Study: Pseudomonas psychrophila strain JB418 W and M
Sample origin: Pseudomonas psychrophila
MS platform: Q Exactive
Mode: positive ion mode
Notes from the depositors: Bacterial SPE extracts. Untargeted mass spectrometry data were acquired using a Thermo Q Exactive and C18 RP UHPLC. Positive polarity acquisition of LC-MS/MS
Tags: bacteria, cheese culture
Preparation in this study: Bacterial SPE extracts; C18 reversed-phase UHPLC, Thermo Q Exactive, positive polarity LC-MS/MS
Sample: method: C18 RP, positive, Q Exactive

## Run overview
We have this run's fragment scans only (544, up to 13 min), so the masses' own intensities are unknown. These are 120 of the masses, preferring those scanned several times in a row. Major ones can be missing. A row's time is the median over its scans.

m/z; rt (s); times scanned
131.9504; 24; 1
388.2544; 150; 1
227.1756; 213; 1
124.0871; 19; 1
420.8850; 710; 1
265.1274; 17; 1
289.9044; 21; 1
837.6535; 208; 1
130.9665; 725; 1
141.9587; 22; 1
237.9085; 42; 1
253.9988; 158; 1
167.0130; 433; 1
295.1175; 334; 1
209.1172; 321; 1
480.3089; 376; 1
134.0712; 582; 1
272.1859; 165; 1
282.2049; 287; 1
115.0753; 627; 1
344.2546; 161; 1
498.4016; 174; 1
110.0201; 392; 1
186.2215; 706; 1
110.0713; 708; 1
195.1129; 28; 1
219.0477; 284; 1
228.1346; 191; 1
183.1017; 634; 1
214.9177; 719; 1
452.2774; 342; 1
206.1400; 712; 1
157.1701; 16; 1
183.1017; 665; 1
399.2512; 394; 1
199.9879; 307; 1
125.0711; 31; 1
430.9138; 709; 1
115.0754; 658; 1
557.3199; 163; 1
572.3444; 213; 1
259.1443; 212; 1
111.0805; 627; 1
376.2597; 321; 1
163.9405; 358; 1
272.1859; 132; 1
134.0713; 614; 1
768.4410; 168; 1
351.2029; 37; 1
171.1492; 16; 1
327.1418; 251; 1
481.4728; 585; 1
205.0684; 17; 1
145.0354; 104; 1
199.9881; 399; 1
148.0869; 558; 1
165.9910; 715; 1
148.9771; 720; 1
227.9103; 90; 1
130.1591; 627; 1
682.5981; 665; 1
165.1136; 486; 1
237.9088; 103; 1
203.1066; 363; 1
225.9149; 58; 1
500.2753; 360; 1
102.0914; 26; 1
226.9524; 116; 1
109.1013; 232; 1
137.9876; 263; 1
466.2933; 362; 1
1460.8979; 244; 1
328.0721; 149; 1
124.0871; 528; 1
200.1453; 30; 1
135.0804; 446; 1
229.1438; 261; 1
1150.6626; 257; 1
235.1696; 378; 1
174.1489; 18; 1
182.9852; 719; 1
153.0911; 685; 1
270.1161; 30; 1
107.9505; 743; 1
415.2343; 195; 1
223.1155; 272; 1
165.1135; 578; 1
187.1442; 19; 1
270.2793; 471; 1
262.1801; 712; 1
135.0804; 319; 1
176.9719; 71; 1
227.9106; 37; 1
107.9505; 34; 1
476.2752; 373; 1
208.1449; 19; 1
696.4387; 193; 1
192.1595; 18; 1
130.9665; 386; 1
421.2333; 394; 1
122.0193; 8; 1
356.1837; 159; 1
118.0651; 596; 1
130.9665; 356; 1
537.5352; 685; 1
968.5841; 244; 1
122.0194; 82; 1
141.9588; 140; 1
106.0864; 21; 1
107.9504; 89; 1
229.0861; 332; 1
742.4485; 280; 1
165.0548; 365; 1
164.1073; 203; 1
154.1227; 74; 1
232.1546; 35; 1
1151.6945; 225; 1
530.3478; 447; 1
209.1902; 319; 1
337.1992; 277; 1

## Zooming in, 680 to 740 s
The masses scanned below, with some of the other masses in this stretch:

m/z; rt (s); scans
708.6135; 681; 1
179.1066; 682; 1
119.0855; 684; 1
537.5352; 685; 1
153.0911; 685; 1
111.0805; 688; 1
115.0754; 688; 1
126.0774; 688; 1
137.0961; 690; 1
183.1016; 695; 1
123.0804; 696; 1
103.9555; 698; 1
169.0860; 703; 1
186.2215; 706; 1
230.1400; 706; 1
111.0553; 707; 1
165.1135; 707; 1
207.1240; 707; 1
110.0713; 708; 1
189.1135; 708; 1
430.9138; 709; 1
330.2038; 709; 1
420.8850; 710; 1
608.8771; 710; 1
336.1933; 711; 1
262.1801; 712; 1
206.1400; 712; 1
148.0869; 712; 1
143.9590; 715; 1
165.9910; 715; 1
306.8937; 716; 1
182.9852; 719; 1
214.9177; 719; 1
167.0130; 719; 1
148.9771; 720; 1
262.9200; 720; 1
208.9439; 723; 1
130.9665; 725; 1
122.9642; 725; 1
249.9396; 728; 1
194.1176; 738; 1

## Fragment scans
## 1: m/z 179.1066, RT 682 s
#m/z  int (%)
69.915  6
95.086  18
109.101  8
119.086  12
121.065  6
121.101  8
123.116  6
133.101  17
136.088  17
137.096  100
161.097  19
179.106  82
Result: Composition C11H15O2+; not identified further. Estimated probability 1.00.
Fragment ions:
- 95.086 C7H11+ (C4H4O2 lost)
- 109.101 C8H13+ (C3H2O2 lost)
- 119.086 C9H11+ (C2H4O2 lost)
- 121.065 C8H9O+ (C3H6O lost)
- 121.101 C9H13+ (C2H2O2 lost)
- 123.116 C9H15+ (C2O2 lost)
- 133.101 C10H13+ (CH2O2 lost)
- 136.088 C9H12O+•
- 137.096 C9H13O+ (C2H2O lost)
- 161.097 C11H13O+ (H2O lost)
- 179.106 precursor

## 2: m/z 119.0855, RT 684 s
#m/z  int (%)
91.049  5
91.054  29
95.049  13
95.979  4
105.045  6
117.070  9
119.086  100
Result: Ion formula probably C9H11+.

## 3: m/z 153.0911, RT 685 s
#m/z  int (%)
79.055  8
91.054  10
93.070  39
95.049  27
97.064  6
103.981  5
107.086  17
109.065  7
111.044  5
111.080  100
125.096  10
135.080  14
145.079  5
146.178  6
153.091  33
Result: Composition C9H13O2+; not identified further. Estimated probability 1.00.
Fragment ions:
- 79.055 C6H7+ (C3H6O2 lost)
- 91.054 C7H7+ (C2H6O2 lost)
- 93.070 C7H9+ (C2H4O2 lost)
- 95.049 C6H7O+ (C3H6O lost)
- 97.064 C6H9O+ (C3H4O lost)
- 107.086 C8H11+ (CH2O2 lost)
- 109.065 C7H9O+ (C2H4O lost)
- 111.044 C6H7O2+ (C3H6 lost)
- 111.080 C7H11O+ (C2H2O lost)
- 125.096 C8H13O+ (CO lost)
- 135.080 C9H11O+ (H2O lost)
- 153.091 precursor

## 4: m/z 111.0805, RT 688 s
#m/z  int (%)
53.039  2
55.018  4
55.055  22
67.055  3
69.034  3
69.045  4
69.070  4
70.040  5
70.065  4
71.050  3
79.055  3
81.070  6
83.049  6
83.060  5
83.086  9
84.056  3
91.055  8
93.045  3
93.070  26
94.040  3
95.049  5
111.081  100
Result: The ion is best explained as C7H11O+.
Fragment ions:
- 53.039 C4H5+ (C3H6O lost)
- 55.018 C3H3O+ (C4H8 lost)
- 55.055 C4H7+ (C3H4O lost)
- 67.055 C5H7+ (C2H4O lost)
- 69.034 C4H5O+ (C3H6 lost)
- 69.070 C5H9+ (C2H2O lost)
- 71.050 C4H7O+ (C3H4 lost)
- 79.055 C6H7+ (CH4O lost)
- 81.070 C6H9+ (CH2O lost)
- 83.049 C5H7O+ (C2H4 lost)
- 83.086 C6H11+ (CO lost)
- 93.070 C7H9+ (H2O lost)
- 95.049 C6H7O+ (CH4 lost)
- 111.081 precursor

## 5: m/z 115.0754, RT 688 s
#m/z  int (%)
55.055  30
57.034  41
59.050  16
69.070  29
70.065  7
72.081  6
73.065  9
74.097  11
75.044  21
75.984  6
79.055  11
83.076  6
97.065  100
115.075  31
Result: C6H11O2+; most likely C6H10O2 as [M+H]+. No structure assigned. Estimated probability 0.97.
Fragment ions:
- 55.055 C4H7+ (C2H4O2 lost)
- 57.034 C3H5O+ (C3H6O lost)
- 59.050 C3H7O+ (C3H4O lost)
- 69.070 C5H9+ (CH2O2 lost)
- 73.065 C4H9O+ (C2H2O lost)
- 75.044 C3H7O2+ (C3H4 lost)
- 79.055 C6H7+ (2 H2O lost)
- 97.065 C6H9O+ (H2O lost)
- 115.075 precursor
Possible structures for C6H10O2 [M+H]+ (probability):
- Hexane-2,5-dione, CC(=O)CCC(C)=O: 0.19
- 4-hydroxyhex-4-en-2-one, CC=C(O)CC(C)=O: 0.08
- 1-prop-1-en-2-yloxypropan-2-one, C=C(C)OCC(C)=O: 0.04
- something else: 0.69

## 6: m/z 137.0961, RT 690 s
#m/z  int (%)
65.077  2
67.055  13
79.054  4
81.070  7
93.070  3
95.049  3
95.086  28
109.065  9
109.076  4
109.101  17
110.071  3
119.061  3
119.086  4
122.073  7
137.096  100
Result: Composition C9H13O+; not identified further. Estimated probability 1.00.
Fragment ions:
- 67.055 C5H7+ (C4H6O lost)
- 79.054 C6H7+ (C3H6O lost)
- 81.070 C6H9+ (C3H4O lost)
- 93.070 C7H9+ (C2H4O lost)
- 95.049 C6H7O+ (C3H6 lost)
- 95.086 C7H11+ (C2H2O lost)
- 109.065 C7H9O+ (C2H4 lost)
- 109.101 C8H13+ (CO lost)
- 119.086 C9H11+ (H2O lost)
- 122.073 C8H10O+•
- 137.096 precursor
Possible structures for C9H12O [M+H]+ (probability):
- 4-Ethyl-2-methylphenol, CCc1ccc(O)c(C)c1: 0.05
- 2-Ethyl-6-methylphenol, CCc1cccc(C)c1O: 0.04
- Cc1ccc(C(C)O)cc1: 0.04
- 2-Ethyl-4-methylphenol, CCc1cc(C)ccc1O: 0.03
- something else: 0.84

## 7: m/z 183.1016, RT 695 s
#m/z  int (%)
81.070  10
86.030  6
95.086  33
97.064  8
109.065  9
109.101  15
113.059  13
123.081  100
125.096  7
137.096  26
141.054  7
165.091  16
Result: C10H15O3+; most likely C10H14O3 as [M+H]+. No structure assigned. Estimated probability 0.81.
Fragment ions:
- 81.070 C6H9+
- 95.086 C7H11+ (C3H4O3 lost)
- 97.064 C6H9O+ (C4H6O2 lost)
- 109.065 C7H9O+ (C3H6O2 lost)
- 109.101 C8H13+ (C2H2O3 lost)
- 113.059 C6H9O2+ (C4H6O lost)
- 123.081 C8H11O+ (C2H4O2 lost)
- 125.096 C8H13O+ (C2H2O2 lost)
- 137.096 C9H13O+ (CH2O2 lost)
- 141.054 C7H9O3+ (C3H6 lost)
- 165.091 C10H13O2+ (H2O lost)

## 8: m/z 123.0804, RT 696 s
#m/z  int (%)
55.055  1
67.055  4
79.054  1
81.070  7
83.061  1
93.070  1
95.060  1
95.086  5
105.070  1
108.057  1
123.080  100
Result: Composition C8H11O+; not identified further. Estimated probability 1.00. Likely class: Phenols.
Fragment ions:
- 55.055 C4H7+ (C4H4O lost)
- 67.055 C5H7+ (C3H4O lost)
- 79.054 C6H7+ (C2H4O lost)
- 81.070 C6H9+ (C2H2O lost)
- 93.070 C7H9+ (CH2O lost)
- 95.086 C7H11+ (CO lost)
- 105.070 C8H9+ (H2O lost)
- 123.080 precursor

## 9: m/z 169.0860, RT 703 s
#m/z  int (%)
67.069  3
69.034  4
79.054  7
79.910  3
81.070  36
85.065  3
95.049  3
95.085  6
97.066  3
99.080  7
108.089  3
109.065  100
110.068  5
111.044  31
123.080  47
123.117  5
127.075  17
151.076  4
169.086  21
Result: C9H13O3+; most likely C9H12O3 as [M+H]+. No structure assigned. Estimated probability 0.87.
Fragment ions:
- 79.054 C6H7+ (C3H6O3 lost)
- 81.070 C6H9+ (C3H4O3 lost)
- 95.085 C7H11+ (C2H2O3 lost)
- 99.080 C6H11O+ (C3H2O2 lost)
- 109.065 C7H9O+ (C2H4O2 lost)
- 111.044 C6H7O2+ (C3H6O lost)
- 123.080 C8H11O+ (CH2O2 lost)
- 127.075 C7H11O2+ (C2H2O lost)
- 151.076 C9H11O2+ (H2O lost)
- 169.086 precursor
Possible structures for C9H12O3 [M+H]+ (probability):
- 3-methyl-2-(3-oxobutyl)-2H-furan-5-one, CC(=O)CCC1OC(=O)C=C1C: 0.13
- 3,5-dimethyl-5-(2-oxopropyl)furan-2-one, CC(=O)CC1(C)C=C(C)C(=O)O1: 0.13
- CC(=O)CCC1=C(C)COC1=O (in silico): 0.07
- CC(=O)CC1OC(=O)C(C)=C1C (in silico): 0.03
- something else: 0.64

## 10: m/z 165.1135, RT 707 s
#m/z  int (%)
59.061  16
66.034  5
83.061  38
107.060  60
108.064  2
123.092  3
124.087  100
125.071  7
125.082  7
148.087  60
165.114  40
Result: Composition C8H13N4+; not identified further. Estimated probability 1.00.
Fragment ions:
- 59.061 C2H7N2+
- 66.034 C4H4N+ (C4H9N3 lost)
- 83.061 C4H7N2+ (C4H6N2 lost)
- 107.060 C6H7N2+ (C2H6N2 lost)
- 124.087 C6H10N3+ (C2H3N lost)
- 125.082 C5H9N4+ (C3H4 lost)
- 148.087 C8H10N3+ (NH3 lost)
- 165.114 precursor

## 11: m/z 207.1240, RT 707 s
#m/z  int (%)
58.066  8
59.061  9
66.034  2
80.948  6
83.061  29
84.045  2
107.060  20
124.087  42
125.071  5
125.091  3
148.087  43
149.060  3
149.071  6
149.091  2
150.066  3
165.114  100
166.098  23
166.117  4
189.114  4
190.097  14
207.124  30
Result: Composition C10H15N4O+; not identified further. Estimated probability 0.99.
Fragment ions:
- 58.066 C3H8N+
- 59.061 C2H7N2+
- 83.061 C4H7N2+
- 107.060 C6H7N2+
- 124.087 C6H10N3+ (C4H5NO lost)
- 125.071 C6H9N2O+ (C4H6N2 lost)
- 148.087 C8H10N3+ (C2H5NO lost)
- 149.071 C8H9N2O+ (C2H6N2 lost)
- 165.114 C8H13N4+ (C2H2O lost)
- 166.098 C8H12N3O+ (C2H3N lost)
- 190.097 C10H12N3O+ (NH3 lost)
- 207.124 precursor

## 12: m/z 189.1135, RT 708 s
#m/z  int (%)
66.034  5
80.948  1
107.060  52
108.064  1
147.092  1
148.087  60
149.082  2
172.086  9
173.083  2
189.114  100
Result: Composition C10H13N4+; not identified further. Estimated probability 0.99.
Fragment ions:
- 66.034 C4H4N+
- 107.060 C6H7N2+ (C4H6N2 lost)
- 148.087 C8H10N3+ (C2H3N lost)
- 172.086 C10H10N3+ (NH3 lost)
- 189.114 precursor

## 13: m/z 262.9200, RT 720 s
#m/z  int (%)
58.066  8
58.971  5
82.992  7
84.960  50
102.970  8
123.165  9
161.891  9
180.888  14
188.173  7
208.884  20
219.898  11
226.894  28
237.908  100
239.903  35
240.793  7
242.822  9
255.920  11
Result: Likely inorganic or metal-containing ion. Estimated probability 0.80.

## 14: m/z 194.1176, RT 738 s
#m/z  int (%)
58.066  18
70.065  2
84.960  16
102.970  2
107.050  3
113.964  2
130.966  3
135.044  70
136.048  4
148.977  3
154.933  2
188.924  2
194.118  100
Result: Composition C11H16NO2+; not identified further. Estimated probability 1.00.
Fragment ions:
- 58.066 C3H8N+
- 135.044 C8H7O2+ (C3H9N lost)
- 194.118 precursor
Possible structures for C11H16NO2 [M]+ (probability):
- (4-carboxyphenyl)methyl-trimethylazanium, C[N+](C)(C)Cc1ccc(C(=O)O)cc1: 0.32
- (3-carboxyphenyl)methyl-trimethylazanium, C[N+](C)(C)Cc1cccc(C(=O)O)c1: 0.05
- something else: 0.63

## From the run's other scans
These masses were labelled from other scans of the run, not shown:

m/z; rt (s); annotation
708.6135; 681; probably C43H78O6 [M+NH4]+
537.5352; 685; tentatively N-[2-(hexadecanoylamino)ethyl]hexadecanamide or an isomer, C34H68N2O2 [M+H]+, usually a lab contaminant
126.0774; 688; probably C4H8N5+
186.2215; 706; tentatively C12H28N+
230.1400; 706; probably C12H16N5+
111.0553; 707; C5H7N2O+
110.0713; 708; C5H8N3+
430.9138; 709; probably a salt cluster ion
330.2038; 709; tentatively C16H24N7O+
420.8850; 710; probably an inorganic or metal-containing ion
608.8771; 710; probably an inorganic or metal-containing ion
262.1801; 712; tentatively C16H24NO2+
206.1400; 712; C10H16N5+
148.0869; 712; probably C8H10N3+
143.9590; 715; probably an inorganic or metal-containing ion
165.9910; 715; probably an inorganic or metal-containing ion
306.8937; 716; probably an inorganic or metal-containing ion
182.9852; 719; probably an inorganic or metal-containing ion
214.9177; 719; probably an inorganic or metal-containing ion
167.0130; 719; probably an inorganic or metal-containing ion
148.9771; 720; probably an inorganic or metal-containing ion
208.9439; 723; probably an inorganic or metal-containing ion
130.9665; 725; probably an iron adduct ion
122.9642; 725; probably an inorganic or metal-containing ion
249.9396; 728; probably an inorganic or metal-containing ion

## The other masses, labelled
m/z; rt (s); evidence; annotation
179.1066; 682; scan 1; C11H15O2+
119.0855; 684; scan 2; tentatively C9H11+
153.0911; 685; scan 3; C9H13O2+
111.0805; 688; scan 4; C7H11O+
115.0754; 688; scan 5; probably C6H10O2 [M+H]+
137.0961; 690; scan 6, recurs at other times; C9H13O+ (perhaps background, or a peak's tail)
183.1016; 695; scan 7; probably C10H14O3 [M+H]+
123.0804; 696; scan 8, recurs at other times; C8H11O+ (perhaps background, or a peak's tail)
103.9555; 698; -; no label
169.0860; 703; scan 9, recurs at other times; probably C9H12O3 [M+H]+ (perhaps background, or a peak's tail)
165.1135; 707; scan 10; C8H13N4+
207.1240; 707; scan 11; C10H15N4O+
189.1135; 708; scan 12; C10H13N4+
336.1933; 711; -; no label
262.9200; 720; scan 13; probably an inorganic or metal-containing ion
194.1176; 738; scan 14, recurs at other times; C11H16NO2+ (perhaps background, or a peak's tail)